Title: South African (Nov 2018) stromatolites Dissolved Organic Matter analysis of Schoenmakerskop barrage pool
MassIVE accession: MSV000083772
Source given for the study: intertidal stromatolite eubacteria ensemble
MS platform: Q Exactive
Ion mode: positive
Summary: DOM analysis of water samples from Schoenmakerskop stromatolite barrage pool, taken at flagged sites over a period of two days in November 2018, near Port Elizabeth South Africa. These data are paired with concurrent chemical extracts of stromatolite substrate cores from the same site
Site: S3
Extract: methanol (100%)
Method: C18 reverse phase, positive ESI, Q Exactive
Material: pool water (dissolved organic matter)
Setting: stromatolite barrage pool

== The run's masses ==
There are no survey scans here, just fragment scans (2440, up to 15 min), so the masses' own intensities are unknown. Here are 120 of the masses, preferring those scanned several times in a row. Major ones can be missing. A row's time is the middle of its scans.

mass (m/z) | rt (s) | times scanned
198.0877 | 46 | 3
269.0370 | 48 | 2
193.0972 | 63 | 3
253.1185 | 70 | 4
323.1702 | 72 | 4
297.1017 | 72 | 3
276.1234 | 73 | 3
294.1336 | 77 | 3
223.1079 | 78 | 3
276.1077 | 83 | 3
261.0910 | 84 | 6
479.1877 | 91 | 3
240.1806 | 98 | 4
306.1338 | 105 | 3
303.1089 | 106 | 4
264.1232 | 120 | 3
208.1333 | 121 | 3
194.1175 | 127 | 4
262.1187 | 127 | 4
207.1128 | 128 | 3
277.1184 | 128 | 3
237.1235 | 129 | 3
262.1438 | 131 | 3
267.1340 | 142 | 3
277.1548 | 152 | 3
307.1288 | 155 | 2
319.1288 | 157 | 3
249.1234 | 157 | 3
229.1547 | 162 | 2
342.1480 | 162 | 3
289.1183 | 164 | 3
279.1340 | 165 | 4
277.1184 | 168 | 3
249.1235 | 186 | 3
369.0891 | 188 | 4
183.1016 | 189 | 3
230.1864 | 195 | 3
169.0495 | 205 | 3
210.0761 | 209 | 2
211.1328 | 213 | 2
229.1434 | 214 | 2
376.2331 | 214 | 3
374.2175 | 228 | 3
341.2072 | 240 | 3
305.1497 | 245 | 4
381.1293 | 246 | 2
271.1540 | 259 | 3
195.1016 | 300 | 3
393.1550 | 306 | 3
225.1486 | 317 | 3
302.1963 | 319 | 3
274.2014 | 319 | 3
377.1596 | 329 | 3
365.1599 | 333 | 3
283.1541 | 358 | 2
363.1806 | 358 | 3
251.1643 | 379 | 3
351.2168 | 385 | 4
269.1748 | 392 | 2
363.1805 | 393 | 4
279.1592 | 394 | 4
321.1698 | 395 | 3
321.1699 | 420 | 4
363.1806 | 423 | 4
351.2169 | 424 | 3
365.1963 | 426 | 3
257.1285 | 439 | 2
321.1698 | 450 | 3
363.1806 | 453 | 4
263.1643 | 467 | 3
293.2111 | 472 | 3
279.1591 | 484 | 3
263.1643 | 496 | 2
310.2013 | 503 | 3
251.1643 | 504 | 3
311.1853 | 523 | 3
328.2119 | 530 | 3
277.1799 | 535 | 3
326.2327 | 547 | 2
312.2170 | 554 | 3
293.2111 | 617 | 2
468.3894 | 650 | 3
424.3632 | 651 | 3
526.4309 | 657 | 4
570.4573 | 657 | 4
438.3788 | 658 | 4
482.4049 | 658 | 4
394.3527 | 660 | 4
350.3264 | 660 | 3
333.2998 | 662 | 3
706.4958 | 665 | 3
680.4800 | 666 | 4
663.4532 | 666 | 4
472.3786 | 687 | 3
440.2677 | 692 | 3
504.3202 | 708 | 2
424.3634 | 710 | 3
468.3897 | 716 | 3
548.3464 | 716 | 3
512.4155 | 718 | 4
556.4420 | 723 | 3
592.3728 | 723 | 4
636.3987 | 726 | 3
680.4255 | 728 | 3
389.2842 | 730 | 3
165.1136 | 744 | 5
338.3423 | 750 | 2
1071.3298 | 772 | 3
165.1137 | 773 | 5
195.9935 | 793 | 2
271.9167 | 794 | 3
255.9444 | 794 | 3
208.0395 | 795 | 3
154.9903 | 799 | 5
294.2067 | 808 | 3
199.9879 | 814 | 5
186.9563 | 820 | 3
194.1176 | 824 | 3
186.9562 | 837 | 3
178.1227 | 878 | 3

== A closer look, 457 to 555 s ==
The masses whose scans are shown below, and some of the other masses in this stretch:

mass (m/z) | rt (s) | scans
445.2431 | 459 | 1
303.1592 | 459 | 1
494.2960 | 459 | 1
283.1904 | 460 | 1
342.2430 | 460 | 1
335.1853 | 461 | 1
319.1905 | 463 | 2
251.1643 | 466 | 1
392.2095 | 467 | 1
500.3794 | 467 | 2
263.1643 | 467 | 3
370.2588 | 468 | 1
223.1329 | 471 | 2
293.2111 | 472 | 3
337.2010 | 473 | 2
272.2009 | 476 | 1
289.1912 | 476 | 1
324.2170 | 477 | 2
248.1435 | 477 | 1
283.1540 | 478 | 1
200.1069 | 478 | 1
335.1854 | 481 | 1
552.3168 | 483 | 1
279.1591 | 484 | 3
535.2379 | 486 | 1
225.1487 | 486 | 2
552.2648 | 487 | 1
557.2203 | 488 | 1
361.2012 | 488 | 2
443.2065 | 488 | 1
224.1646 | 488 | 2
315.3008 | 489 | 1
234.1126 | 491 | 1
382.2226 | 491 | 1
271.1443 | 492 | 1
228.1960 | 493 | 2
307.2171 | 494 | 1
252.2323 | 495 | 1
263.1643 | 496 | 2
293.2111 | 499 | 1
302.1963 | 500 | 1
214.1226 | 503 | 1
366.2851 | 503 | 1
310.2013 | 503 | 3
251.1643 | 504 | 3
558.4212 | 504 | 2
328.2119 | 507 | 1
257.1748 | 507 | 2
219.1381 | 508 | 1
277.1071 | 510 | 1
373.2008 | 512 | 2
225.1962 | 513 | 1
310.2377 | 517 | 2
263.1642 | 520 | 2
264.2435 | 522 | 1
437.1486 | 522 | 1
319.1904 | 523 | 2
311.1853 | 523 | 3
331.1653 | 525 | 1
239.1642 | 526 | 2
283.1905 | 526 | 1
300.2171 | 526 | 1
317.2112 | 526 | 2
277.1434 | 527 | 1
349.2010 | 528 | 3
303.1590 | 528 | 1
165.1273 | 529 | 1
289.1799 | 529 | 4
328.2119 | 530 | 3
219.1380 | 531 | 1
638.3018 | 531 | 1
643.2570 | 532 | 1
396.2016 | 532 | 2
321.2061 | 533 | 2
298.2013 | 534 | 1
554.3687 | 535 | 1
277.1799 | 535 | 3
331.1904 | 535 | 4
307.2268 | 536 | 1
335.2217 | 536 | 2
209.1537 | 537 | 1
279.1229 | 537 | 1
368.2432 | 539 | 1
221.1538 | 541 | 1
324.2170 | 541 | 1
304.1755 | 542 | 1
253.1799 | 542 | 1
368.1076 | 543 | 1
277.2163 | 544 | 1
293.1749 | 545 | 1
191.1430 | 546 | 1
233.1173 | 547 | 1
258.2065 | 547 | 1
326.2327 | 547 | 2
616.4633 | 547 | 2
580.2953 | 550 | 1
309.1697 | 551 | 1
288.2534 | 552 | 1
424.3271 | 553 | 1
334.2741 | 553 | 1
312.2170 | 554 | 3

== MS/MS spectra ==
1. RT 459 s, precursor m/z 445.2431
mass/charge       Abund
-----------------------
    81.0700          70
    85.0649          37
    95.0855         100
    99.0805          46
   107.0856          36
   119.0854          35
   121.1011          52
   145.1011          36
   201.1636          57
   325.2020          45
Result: Likely formula C22H36O9 ([M+H]+, ion C22H37O9+).
Fragment ions: 81.0700: C6H9+ | 85.0649: C5H9O+ | 95.0855: C7H11+ | 99.0805: C6H11O+ | 107.0856: C8H11+ | 119.0854: C9H11+ | 145.1011: C11H13+ | 201.1636: C15H21+

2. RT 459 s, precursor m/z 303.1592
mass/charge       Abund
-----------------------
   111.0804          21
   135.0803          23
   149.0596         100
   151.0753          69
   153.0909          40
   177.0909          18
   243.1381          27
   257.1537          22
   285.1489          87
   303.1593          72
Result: Composition C18H23O4+; not identified further.
Fragment ions: 111.0804: C7H11O+ | 135.0803: C9H11O+ | 149.0596: C9H9O2+ | 151.0753: C9H11O2+ | 153.0909: C9H13O2+ | 177.0909: C11H13O2+ | 243.1381: C16H19O2+ | 257.1537: C17H21O2+ | 285.1489: C18H21O3+ | 303.1593: precursor

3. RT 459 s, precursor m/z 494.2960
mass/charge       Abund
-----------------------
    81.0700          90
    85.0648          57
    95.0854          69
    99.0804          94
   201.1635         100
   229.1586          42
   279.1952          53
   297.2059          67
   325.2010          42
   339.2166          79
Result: Likely formula C23H40O10 ([M+NH4]+, ion C23H44NO10+).
Fragment ions: 81.0700: C6H9+ | 85.0648: C5H9O+ | 95.0854: C7H11+ | 99.0804: C6H11O+ | 201.1635: C15H21+ | 229.1586: C16H21O+ | 297.2059: C17H29O4+

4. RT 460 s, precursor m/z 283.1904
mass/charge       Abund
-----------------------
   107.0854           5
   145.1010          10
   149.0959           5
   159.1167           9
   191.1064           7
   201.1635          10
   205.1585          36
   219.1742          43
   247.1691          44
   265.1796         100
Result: Likely formula C16H26O4 ([M+H]+, ion C16H27O4+).
Fragment ions: 107.0854: C8H11+ | 145.1010: C11H13+ | 149.0959: C10H13O+ | 201.1635: C15H21+ | 205.1585: C14H21O+ | 219.1742: C15H23O+ | 247.1691: C16H23O2+ | 265.1796: C16H25O3+

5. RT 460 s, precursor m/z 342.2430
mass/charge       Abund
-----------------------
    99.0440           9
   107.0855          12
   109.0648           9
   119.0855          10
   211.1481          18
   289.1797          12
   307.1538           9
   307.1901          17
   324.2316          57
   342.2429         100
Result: Composition C22H32NO2+; not identified further.
Fragment ions: 99.0440: C5H7O2+ | 107.0855: C8H11+ | 109.0648: C7H9O+ | 119.0855: C9H11+ | 211.1481: C16H19+ | 324.2316: C22H30NO+ | 342.2429: precursor

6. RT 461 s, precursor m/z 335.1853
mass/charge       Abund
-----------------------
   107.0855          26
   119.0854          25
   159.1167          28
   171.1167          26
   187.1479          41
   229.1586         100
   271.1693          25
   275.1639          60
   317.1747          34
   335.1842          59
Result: Composition C19H27O5+; not identified further.
Fragment ions: 107.0855: C8H11+ | 119.0854: C9H11+ | 159.1167: C12H15+ | 171.1167: C13H15+ | 187.1479: C14H19+ | 229.1586: C16H21O+ | 271.1693: C18H23O2+ | 275.1639: C17H23O3+ | 317.1747: C19H25O4+ | 335.1842: precursor

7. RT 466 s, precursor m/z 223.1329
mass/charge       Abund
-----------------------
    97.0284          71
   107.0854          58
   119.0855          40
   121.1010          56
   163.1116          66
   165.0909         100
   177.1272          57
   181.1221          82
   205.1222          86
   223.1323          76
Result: Level 3: related to the [M+H]+ ion of Eremofortin B, CC(C)=C1CC2(C)C(=CC1=O)C1OC1C(O)C2C, with -C2H2 (-26.0157 Da). Likely C13H18O3, observed as [M+H]+. Treat the relationship as a lead only.
Fragment ions: 107.0854: C8H11+ | 119.0855: C9H11+ | 163.1116: C11H15O+ | 165.0909: C10H13O2+ | 177.1272: C12H17O+ | 205.1222: C13H17O2+ | 223.1323: precursor

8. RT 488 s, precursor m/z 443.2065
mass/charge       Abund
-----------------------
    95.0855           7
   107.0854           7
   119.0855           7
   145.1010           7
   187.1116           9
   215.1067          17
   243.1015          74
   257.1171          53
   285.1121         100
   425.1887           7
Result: Ion formula probably C25H31O7+. May be an in-source fragment.
Fragment ions: 95.0855: C7H11+ | 107.0854: C8H11+ | 119.0855: C9H11+ | 145.1010: C11H13+ | 187.1116: C13H15O+ | 215.1067: C14H15O2+ | 243.1015: C15H15O3+ | 257.1171: C16H17O3+ | 285.1121: C17H17O4+

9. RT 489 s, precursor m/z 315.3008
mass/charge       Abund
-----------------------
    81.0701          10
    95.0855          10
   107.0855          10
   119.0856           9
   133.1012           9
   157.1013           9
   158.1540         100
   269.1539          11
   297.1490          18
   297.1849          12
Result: Possibly a dimer of the ion at 158.1540. Fragments with one fitting formula: 158.1540 C9H20NO+, 107.0855 C8H11+, 95.0855 C7H11+, 81.0701 C6H9+. Candidate ion formulas, none certain: C18H39N2O2+, score 0.26.

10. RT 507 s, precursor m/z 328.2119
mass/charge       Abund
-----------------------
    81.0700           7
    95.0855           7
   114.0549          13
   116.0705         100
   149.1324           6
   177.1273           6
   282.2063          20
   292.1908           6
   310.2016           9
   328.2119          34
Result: Level 3: related to the [M+H]+ ion of 3-hydroxyundecanoyl proline, CCCCCCCCC(O)CC(=O)N1CCCC1C(=O)O, with +CO (+27.9949 Da). Formula C17H29NO5, [M+H]+. The link is tentative.
Fragment ions: 81.0700: C6H9+ | 95.0855: C7H11+ | 114.0549: C5H8NO2+ | 116.0705: C5H10NO2+ | 149.1324: C11H17+ | 177.1273: C12H17O+ | 282.2063: C16H28NO3+ | 310.2016: C17H28NO4+ | 328.2119: precursor

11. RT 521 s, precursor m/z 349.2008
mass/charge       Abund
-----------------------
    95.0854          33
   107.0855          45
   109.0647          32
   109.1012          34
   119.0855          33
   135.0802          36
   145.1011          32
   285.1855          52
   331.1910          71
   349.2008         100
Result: Likely formula C20H28O5 ([M+H]+, ion C20H29O5+).
Fragment ions: 95.0854: C7H11+ | 107.0855: C8H11+ | 109.0647: C7H9O+ | 109.1012: C8H13+ | 119.0855: C9H11+ | 135.0802: C9H11O+ | 145.1011: C11H13+ | 285.1855: C19H25O2+ | 331.1910: C20H27O4+ | 349.2008: precursor

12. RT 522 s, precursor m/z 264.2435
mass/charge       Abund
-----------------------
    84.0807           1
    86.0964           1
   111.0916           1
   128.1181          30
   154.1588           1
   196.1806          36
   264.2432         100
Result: Composition C16H30N3+; not identified further.
Fragment ions: 128.1181: C6H14N3+ | 196.1806: C11H22N3+ | 264.2432: precursor

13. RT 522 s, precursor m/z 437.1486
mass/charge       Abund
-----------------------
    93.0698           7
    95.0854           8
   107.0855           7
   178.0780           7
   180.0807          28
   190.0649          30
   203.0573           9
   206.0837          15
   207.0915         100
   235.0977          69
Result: Formula C22H21ClN6O2, ion [M+H]+. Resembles Losartan carboxylic acid (c1(Cl)nc(CCCC)n(Cc2ccc(-c3ccccc3-c3nn[nH]n3)cc2)c1C(=O)O) but not peak for peak; possibly an isomer.
Fragment ions: 180.0807: C13H10N+ | 190.0649: C14H8N+ | 203.0573: C8H12ClN2O2+ | 206.0837: C14H10N2+• | 207.0915: C14H11N2+ | 235.0977: C14H11N4+

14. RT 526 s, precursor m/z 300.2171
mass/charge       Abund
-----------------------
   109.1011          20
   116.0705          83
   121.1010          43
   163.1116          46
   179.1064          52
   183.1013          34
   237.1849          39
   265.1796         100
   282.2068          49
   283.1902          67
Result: Composition C16H30NO4+; not identified further.
Fragment ions: 109.1011: C8H13+ | 163.1116: C11H15O+ | 183.1013: C10H15O3+ | 237.1849: C15H25O2+ | 265.1796: C16H25O3+ | 282.2068: C16H28NO3+ | 283.1902: C16H27O4+

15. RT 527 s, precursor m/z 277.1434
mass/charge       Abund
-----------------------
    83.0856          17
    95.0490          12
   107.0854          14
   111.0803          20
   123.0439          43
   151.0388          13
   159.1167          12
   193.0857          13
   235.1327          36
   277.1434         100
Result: Composition C16H21O4+; not identified further.
Fragment ions: 83.0856: C6H11+ | 95.0490: C6H7O+ | 107.0854: C8H11+ | 111.0803: C7H11O+ | 123.0439: C7H7O2+ | 151.0388: C8H7O3+ | 159.1167: C12H15+ | 193.0857: C11H13O3+ | 235.1327: C14H19O3+ | 277.1434: precursor

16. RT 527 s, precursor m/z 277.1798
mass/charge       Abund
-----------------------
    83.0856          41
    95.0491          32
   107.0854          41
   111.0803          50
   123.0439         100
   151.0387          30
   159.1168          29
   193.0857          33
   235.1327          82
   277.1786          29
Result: Composition C17H25O3+; not identified further.
Fragment ions: 83.0856: C6H11+ | 95.0491: C6H7O+ | 107.0854: C8H11+ | 111.0803: C7H11O+ | 123.0439: C7H7O2+ | 151.0387: C8H7O3+ | 159.1168: C12H15+ | 193.0857: C11H13O3+ | 235.1327: C14H19O3+ | 277.1786: precursor

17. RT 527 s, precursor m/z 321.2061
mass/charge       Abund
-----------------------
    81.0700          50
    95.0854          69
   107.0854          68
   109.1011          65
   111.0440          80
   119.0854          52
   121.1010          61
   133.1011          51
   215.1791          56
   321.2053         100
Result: Likely formula C19H28O4 ([M+H]+, ion C19H29O4+).
Fragment ions: 81.0700: C6H9+ | 95.0854: C7H11+ | 107.0854: C8H11+ | 109.1011: C8H13+ | 111.0440: C6H7O2+ | 119.0854: C9H11+ | 133.1011: C10H13+ | 215.1791: C16H23+ | 321.2053: precursor

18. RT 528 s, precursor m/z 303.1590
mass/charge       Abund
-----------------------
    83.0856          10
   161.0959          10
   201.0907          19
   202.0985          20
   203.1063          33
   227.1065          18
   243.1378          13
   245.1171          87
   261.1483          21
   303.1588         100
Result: Composition C18H23O4+; not identified further.
Fragment ions: 83.0856: C6H11+ | 161.0959: C11H13O+ | 201.0907: C13H13O2+ | 202.0985: C13H14O2+• | 203.1063: C13H15O2+ | 227.1065: C15H15O2+ | 243.1378: C16H19O2+ | 245.1171: C15H17O3+ | 261.1483: C16H21O3+ | 303.1588: precursor

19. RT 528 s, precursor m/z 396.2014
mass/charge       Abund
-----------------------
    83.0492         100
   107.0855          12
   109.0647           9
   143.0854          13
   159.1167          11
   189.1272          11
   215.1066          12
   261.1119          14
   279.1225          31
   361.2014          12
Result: Likely formula C20H26O7 ([M+NH4]+, ion C20H30NO7+).
Fragment ions: 83.0492: C5H7O+ | 107.0855: C8H11+ | 109.0647: C7H9O+ | 143.0854: C11H11+ | 159.1167: C12H15+ | 189.1272: C13H17O+ | 215.1066: C14H15O2+ | 261.1119: C15H17O4+ | 279.1225: C15H19O5+

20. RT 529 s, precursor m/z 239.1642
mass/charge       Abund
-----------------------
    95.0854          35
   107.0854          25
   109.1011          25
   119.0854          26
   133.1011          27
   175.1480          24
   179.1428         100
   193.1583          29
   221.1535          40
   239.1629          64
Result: Composition C14H23O3+; not identified further.
Fragment ions: 95.0854: C7H11+ | 107.0854: C8H11+ | 109.1011: C8H13+ | 119.0854: C9H11+ | 133.1011: C10H13+ | 175.1480: C13H19+ | 179.1428: C12H19O+ | 193.1583: C13H21O+ | 221.1535: C14H21O2+ | 239.1629: precursor

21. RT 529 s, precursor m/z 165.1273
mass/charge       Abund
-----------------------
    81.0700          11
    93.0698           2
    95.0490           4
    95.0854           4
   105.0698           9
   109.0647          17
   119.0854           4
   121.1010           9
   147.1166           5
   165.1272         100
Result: Composition C11H17O+; not identified further.
Fragment ions: 81.0700: C6H9+ | 93.0698: C7H9+ | 95.0490: C6H7O+ | 95.0854: C7H11+ | 105.0698: C8H9+ | 109.0647: C7H9O+ | 119.0854: C9H11+ | 147.1166: C11H15+ | 165.1272: precursor

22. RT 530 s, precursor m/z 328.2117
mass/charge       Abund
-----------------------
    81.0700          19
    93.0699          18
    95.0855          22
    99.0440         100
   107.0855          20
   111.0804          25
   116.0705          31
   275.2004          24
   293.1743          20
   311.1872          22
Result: Composition C17H30NO5+; not identified further.
Fragment ions: 81.0700: C6H9+ | 93.0699: C7H9+ | 95.0855: C7H11+ | 99.0440: C5H7O2+ | 107.0855: C8H11+ | 111.0804: C7H11O+ | 116.0705: C5H10NO2+ | 293.1743: C17H25O4+

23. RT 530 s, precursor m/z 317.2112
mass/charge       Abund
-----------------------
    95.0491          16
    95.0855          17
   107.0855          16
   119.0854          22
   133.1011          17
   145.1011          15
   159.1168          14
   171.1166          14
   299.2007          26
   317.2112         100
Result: Composition C20H29O3+; not identified further.
Fragment ions: 95.0491: C6H7O+ | 95.0855: C7H11+ | 107.0855: C8H11+ | 119.0854: C9H11+ | 133.1011: C10H13+ | 145.1011: C11H13+ | 159.1168: C12H15+ | 171.1166: C13H15+ | 299.2007: C20H27O2+ | 317.2112: precursor

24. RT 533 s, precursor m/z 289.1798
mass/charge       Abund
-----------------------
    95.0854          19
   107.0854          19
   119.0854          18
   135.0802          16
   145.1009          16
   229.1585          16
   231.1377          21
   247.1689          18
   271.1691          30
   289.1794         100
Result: Composition C18H25O3+; not identified further.
Fragment ions: 95.0854: C7H11+ | 107.0854: C8H11+ | 119.0854: C9H11+ | 135.0802: C9H11O+ | 145.1009: C11H13+ | 229.1585: C16H21O+ | 231.1377: C15H19O2+ | 247.1689: C16H23O2+ | 271.1691: C18H23O2+ | 289.1794: precursor

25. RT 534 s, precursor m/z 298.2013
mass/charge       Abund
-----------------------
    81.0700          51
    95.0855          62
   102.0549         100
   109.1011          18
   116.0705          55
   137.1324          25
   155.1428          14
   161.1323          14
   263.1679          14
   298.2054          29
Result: Composition C16H28NO4+; not identified further.
Fragment ions: 81.0700: C6H9+ | 95.0855: C7H11+ | 102.0549: C4H8NO2+ | 109.1011: C8H13+ | 116.0705: C5H10NO2+ | 137.1324: C10H17+ | 155.1428: C10H19O+ | 161.1323: C12H17+

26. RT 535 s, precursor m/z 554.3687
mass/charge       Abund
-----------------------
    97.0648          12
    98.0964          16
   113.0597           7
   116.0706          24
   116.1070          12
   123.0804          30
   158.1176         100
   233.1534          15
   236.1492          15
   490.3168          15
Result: Likely formula C30H51NO8 ([M+H]+, ion C30H52NO8+). Likely class: Organooxygen compounds.
Fragment ions: 97.0648: C6H9O+ | 98.0964: C6H12N+ | 113.0597: C6H9O2+ | 116.0706: C5H10NO2+ | 116.1070: C6H14NO+ | 123.0804: C8H11O+ | 158.1176: C8H16NO2+ | 233.1534: C15H21O2+ | 236.1492: C10H22NO5+ | 490.3168: C28H44NO6+
Chance of each structure: CCC1OC(=O)C(C)=CC(C)C(OC2OC(C)CC(N(C)C)C2O)C(C)(OC)CC(C)C(=O)C(C)=CC1(C)O as [M+H]+ (0.25) | CCC1OC(=O)C(C)C(O)C(C)C(OC2OC(C)CC(N(C)C)C2O)C(C)(OC)CC(C)C(=O)C(C)=CC1(C)O as [M+H-H2O]+ (0.06) | CCC1OC(=O)C(C)C(O)C(C)C(OC2OC(C)CC(N(C)C)C2O)C(C)(OC)CC(C)=C2OC1(C)C=C2C as [M+H]+ (0.06) | CCC1OC(=O)C(C)C(=O)C(C)C(OC2OC(C)CC(N(C)C)C2O)C(C)(OC)CC(C)C(=O)C(C)=CC1C as [M+H]+ (in silico) (0.03) | not listed (0.60)

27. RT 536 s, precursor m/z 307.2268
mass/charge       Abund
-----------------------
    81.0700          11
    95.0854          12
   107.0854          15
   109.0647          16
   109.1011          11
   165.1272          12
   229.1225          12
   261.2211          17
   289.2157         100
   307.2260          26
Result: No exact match. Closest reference: 8-[3-oxo-2-[(E)-pent-2-enyl]cyclopenten-1-yl]octanoic acid, CCC=CCC1=C(CCCCCCCC(=O)O)CCC1=O ([M+H]+ 293.2111), shifted by +14.0157 (+CH2). Ion C19H31O3+, neutral C19H30O3. The link is tentative.
Fragment ions: 81.0700: C6H9+ | 95.0854: C7H11+ | 107.0854: C8H11+ | 109.0647: C7H9O+ | 109.1011: C8H13+ | 261.2211: C18H29O+ | 289.2157: C19H29O2+ | 307.2260: precursor

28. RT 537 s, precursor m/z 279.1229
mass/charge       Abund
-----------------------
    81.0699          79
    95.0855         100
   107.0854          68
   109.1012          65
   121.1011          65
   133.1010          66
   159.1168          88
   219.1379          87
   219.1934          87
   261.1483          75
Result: Likely formula C15H18O5 ([M+H]+, ion C15H19O5+).
Fragment ions: 81.0699: C6H9+ | 95.0855: C7H11+ | 107.0854: C8H11+ | 109.1012: C8H13+ | 133.1010: C10H13+ | 159.1168: C12H15+

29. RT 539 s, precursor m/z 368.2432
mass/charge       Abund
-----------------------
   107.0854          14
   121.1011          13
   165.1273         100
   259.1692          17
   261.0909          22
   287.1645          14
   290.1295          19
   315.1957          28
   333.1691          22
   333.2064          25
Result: Likely formula C20H30O5 ([M+NH4]+, ion C20H34NO5+).
Fragment ions: 107.0854: C8H11+ | 165.1273: C11H17O+ | 259.1692: C17H23O2+ | 287.1645: C18H23O3+ | 315.1957: C20H27O3+ | 333.2064: C20H29O4+
Chance of each structure for C20H30O5 [M+NH4]+: Chalcolactone, CC1CC(C)C(O)C(C)C(=O)CC(=O)OC(C)C(C)C=CC=CC1=O (0.26) | Kromycin, CCC1OC(=O)C(C)C(=O)C(C)=CC(C)CC(C)C(=O)C=CC1(C)O (0.03) | not listed (0.71)

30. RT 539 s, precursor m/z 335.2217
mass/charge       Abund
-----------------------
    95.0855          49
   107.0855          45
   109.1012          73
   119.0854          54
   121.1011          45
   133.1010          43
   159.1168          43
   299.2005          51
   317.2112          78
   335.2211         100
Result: Composition C20H31O4+; not identified further.
Fragment ions: 95.0855: C7H11+ | 107.0855: C8H11+ | 109.1012: C8H13+ | 119.0854: C9H11+ | 133.1010: C10H13+ | 159.1168: C12H15+ | 299.2005: C20H27O2+ | 317.2112: C20H29O3+ | 335.2211: precursor

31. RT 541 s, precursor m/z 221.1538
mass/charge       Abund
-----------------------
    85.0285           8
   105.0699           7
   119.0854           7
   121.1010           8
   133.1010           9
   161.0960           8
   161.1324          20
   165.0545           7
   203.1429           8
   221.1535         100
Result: Composition C14H21O2+; not identified further.
Fragment ions: 85.0285: C4H5O2+ | 105.0699: C8H9+ | 119.0854: C9H11+ | 133.1010: C10H13+ | 161.0960: C11H13O+ | 161.1324: C12H17+ | 203.1429: C14H19O+ | 221.1535: precursor

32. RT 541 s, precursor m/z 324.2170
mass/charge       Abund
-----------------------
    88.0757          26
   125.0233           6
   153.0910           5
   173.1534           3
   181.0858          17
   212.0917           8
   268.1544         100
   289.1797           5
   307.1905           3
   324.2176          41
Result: Composition C18H30NO4+; not identified further.
Fragment ions: 88.0757: C4H10NO+ | 125.0233: C6H5O3+ | 153.0910: C9H13O2+ | 181.0858: C10H13O3+ | 212.0917: C10H14NO4+ | 268.1544: C14H22NO4+ | 289.1797: C18H25O3+ | 324.2176: precursor

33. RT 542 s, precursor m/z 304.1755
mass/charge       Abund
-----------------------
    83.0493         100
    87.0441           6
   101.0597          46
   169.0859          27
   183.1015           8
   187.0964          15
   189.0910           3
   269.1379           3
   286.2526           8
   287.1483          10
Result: Likely formula C14H22O6 ([M+NH4]+, ion C14H26NO6+).
Fragment ions: 83.0493: C5H7O+ | 87.0441: C4H7O2+ | 101.0597: C5H9O2+ | 169.0859: C9H13O3+ | 183.1015: C10H15O3+ | 187.0964: C9H15O4+ | 287.1483: C14H23O6+

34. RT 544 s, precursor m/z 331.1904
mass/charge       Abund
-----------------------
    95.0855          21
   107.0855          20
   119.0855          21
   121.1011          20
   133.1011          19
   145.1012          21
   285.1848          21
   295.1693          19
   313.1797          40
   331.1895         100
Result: Composition C20H27O4+; not identified further.
Fragment ions: 95.0855: C7H11+ | 107.0855: C8H11+ | 119.0855: C9H11+ | 133.1011: C10H13+ | 145.1012: C11H13+ | 285.1848: C19H25O2+ | 295.1693: C20H23O2+ | 313.1797: C20H25O3+ | 331.1895: precursor

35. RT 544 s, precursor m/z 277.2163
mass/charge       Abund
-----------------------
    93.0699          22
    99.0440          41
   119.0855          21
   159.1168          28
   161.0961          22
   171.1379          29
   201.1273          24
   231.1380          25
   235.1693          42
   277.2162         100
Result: Composition C18H29O2+; not identified further.
Fragment ions: 93.0699: C7H9+ | 99.0440: C5H7O2+ | 119.0855: C9H11+ | 159.1168: C12H15+ | 161.0961: C11H13O+ | 171.1379: C10H19O2+ | 235.1693: C15H23O2+ | 277.2162: precursor

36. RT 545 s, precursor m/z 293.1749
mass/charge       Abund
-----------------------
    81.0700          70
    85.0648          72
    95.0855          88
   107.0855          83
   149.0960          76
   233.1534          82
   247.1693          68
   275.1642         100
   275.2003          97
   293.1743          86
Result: Composition C17H25O4+; not identified further.
Fragment ions: 81.0700: C6H9+ | 85.0648: C5H9O+ | 95.0855: C7H11+ | 107.0855: C8H11+ | 149.0960: C10H13O+ | 233.1534: C15H21O2+ | 247.1693: C16H23O2+ | 275.1642: C17H23O3+ | 293.1743: precursor

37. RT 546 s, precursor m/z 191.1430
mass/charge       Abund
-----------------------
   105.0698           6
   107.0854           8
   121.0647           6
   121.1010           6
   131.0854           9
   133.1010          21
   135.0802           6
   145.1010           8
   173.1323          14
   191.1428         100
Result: Composition C13H19O+; not identified further.
Fragment ions: 105.0698: C8H9+ | 107.0854: C8H11+ | 121.0647: C8H9O+ | 131.0854: C10H11+ | 133.1010: C10H13+ | 135.0802: C9H11O+ | 145.1010: C11H13+ | 173.1323: C13H17+ | 191.1428: precursor

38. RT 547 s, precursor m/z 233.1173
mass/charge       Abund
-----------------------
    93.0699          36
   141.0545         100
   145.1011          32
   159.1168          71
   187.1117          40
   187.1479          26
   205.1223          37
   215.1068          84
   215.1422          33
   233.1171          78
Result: Composition C14H17O3+; not identified further.
Fragment ions: 93.0699: C7H9+ | 141.0545: C7H9O3+ | 145.1011: C11H13+ | 159.1168: C12H15+ | 187.1117: C13H15O+ | 205.1223: C13H17O2+ | 215.1068: C14H15O2+ | 233.1171: precursor

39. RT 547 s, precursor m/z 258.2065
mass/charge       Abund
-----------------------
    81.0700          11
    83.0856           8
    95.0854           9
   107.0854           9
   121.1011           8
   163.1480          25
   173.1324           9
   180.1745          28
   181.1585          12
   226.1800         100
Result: Composition C14H28NO3+; not identified further. Likely class: Fatty Acyls.
Fragment ions: 81.0700: C6H9+ | 83.0856: C6H11+ | 95.0854: C7H11+ | 107.0854: C8H11+ | 163.1480: C12H19+ | 173.1324: C13H17+ | 180.1745: C12H22N+ | 181.1585: C12H21O+ | 226.1800: C13H24NO2+

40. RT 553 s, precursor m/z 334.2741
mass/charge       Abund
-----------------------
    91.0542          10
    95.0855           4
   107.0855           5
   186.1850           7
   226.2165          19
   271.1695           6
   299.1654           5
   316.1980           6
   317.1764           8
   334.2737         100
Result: Composition C21H36NO2+; not identified further.
Fragment ions: 91.0542: C7H7+ | 95.0855: C7H11+ | 107.0855: C8H11+ | 186.1850: C11H24NO+ | 226.2165: C14H28NO+ | 334.2737: precursor

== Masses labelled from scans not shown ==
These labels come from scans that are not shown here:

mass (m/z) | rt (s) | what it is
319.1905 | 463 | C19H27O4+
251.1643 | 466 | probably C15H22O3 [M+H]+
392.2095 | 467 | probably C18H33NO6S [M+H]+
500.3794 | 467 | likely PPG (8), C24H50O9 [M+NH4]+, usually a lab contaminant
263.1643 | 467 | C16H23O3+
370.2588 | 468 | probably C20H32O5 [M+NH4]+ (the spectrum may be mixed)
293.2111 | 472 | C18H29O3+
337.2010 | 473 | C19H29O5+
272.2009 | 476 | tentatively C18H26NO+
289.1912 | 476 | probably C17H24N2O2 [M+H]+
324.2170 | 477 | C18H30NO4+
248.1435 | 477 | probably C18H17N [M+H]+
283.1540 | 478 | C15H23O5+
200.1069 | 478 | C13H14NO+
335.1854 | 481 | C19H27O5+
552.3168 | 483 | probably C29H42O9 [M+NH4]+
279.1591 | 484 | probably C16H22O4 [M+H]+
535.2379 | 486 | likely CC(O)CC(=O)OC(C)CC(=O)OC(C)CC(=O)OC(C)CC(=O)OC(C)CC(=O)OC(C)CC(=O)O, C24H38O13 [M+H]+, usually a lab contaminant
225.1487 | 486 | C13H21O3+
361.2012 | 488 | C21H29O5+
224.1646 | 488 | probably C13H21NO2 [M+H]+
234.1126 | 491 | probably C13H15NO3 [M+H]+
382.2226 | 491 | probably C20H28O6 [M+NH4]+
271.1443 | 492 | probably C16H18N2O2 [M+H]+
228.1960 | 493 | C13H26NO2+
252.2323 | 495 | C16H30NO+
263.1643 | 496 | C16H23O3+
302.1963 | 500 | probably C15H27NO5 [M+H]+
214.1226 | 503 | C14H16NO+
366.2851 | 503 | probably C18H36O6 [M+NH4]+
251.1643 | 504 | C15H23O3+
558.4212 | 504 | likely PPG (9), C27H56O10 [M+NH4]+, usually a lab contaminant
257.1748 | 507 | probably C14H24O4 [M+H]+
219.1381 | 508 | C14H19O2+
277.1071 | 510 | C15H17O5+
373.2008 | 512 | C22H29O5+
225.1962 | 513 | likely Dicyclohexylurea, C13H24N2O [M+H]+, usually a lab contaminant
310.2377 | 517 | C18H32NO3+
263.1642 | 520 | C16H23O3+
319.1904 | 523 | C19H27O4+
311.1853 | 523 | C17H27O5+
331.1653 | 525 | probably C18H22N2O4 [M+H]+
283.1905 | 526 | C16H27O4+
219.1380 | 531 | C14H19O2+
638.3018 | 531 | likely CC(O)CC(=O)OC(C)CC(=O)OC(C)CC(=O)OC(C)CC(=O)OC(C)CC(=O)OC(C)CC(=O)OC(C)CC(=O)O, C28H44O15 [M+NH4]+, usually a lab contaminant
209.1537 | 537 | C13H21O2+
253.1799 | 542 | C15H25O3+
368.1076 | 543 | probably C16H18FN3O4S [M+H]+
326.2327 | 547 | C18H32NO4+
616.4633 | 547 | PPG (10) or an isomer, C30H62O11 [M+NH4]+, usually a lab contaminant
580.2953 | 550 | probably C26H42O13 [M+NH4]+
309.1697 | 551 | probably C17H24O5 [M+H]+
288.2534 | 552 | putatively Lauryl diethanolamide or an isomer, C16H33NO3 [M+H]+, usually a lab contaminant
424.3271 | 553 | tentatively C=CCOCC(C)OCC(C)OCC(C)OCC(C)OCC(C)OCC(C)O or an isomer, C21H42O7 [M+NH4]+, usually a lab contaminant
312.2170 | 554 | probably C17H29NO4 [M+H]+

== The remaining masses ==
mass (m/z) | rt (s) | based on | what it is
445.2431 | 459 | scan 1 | probably C22H36O9 [M+H]+
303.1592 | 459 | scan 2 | C18H23O4+
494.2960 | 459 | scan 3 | probably C23H40O10 [M+NH4]+
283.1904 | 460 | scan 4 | probably C16H26O4 [M+H]+
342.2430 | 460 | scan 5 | C22H32NO2+
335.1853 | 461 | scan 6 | C19H27O5+
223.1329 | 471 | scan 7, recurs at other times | probably C13H18O3 [M+H]+ (perhaps background, or a peak's tail)
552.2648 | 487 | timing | probably [M+NH4]+ of the molecule that gives 535.2379 (C24H38O13), usually a lab contaminant
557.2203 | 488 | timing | probably [M+Na]+ of the molecule that gives 535.2379 (C24H38O13), usually a lab contaminant
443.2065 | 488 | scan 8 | tentatively C25H31O7+
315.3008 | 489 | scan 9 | unknown
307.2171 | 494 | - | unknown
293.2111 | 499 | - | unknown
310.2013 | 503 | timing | probably [M+H-H2O]+ of the molecule that gives 328.2119 (C17H29NO5)
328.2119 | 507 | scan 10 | probably C17H29NO5 [M+H]+
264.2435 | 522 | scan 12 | C16H30N3+
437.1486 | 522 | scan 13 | tentatively Losartan carboxylic acid or an isomer, C22H21ClN6O2 [M+H]+
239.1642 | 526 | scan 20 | C14H23O3+
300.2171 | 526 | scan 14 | C16H30NO4+
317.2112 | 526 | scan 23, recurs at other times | C20H29O3+ (perhaps background, or a peak's tail)
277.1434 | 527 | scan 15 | C16H21O4+
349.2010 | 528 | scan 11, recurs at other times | probably C20H28O5 [M+H]+ (perhaps background, or a peak's tail)
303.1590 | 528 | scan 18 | C18H23O4+
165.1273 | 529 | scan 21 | C11H17O+
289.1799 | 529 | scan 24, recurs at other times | C18H25O3+ (perhaps background, or a peak's tail)
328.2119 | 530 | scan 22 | C17H30NO5+
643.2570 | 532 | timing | probably [M+Na]+ of the molecule that gives 638.3018 (C28H44O15), usually a lab contaminant
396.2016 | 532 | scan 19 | probably C20H26O7 [M+NH4]+
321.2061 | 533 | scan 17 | probably C19H28O4 [M+H]+
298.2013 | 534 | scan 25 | C16H28NO4+
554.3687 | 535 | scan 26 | probably C30H51NO8 [M+H]+
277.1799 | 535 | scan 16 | C17H25O3+
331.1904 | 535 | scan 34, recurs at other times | C20H27O4+ (perhaps background, or a peak's tail)
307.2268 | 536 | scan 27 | probably C19H30O3 [M+H]+
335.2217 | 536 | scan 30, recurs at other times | C20H31O4+ (perhaps background, or a peak's tail)
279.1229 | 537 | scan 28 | probably C15H18O5 [M+H]+
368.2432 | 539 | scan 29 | probably C20H30O5 [M+NH4]+
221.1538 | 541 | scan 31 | C14H21O2+
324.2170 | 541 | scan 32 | C18H30NO4+
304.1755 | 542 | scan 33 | probably C14H22O6 [M+NH4]+
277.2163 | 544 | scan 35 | C18H29O2+
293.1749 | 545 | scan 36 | C17H25O4+
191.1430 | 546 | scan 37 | C13H19O+
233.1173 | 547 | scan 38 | C14H17O3+
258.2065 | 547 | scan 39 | C14H28NO3+
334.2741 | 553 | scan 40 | C21H36NO2+

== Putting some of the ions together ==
- At 486 s, 3 masses probably come from one molecule, likely CC(O)CC(=O)OC(C)CC(=O)OC(C)CC(=O)OC(C)CC(=O)OC(C)CC(=O)OC(C)CC(=O)O (C24H38O13), usually a lab contaminant: 535.2379 [M+H]+, 557.2203 [M+Na]+ and 552.2648 [M+NH4]+.
- At 507 s, 2 masses probably come from one molecule, C17H29NO5: 328.2119 [M+H]+ and 310.2013 [M+H-H2O]+.
- At 531 s, 2 masses probably come from one molecule, likely CC(O)CC(=O)OC(C)CC(=O)OC(C)CC(=O)OC(C)CC(=O)OC(C)CC(=O)OC(C)CC(=O)OC(C)CC(=O)O (C28H44O15), usually a lab contaminant: 638.3018 [M+NH4]+ and 643.2570 [M+Na]+.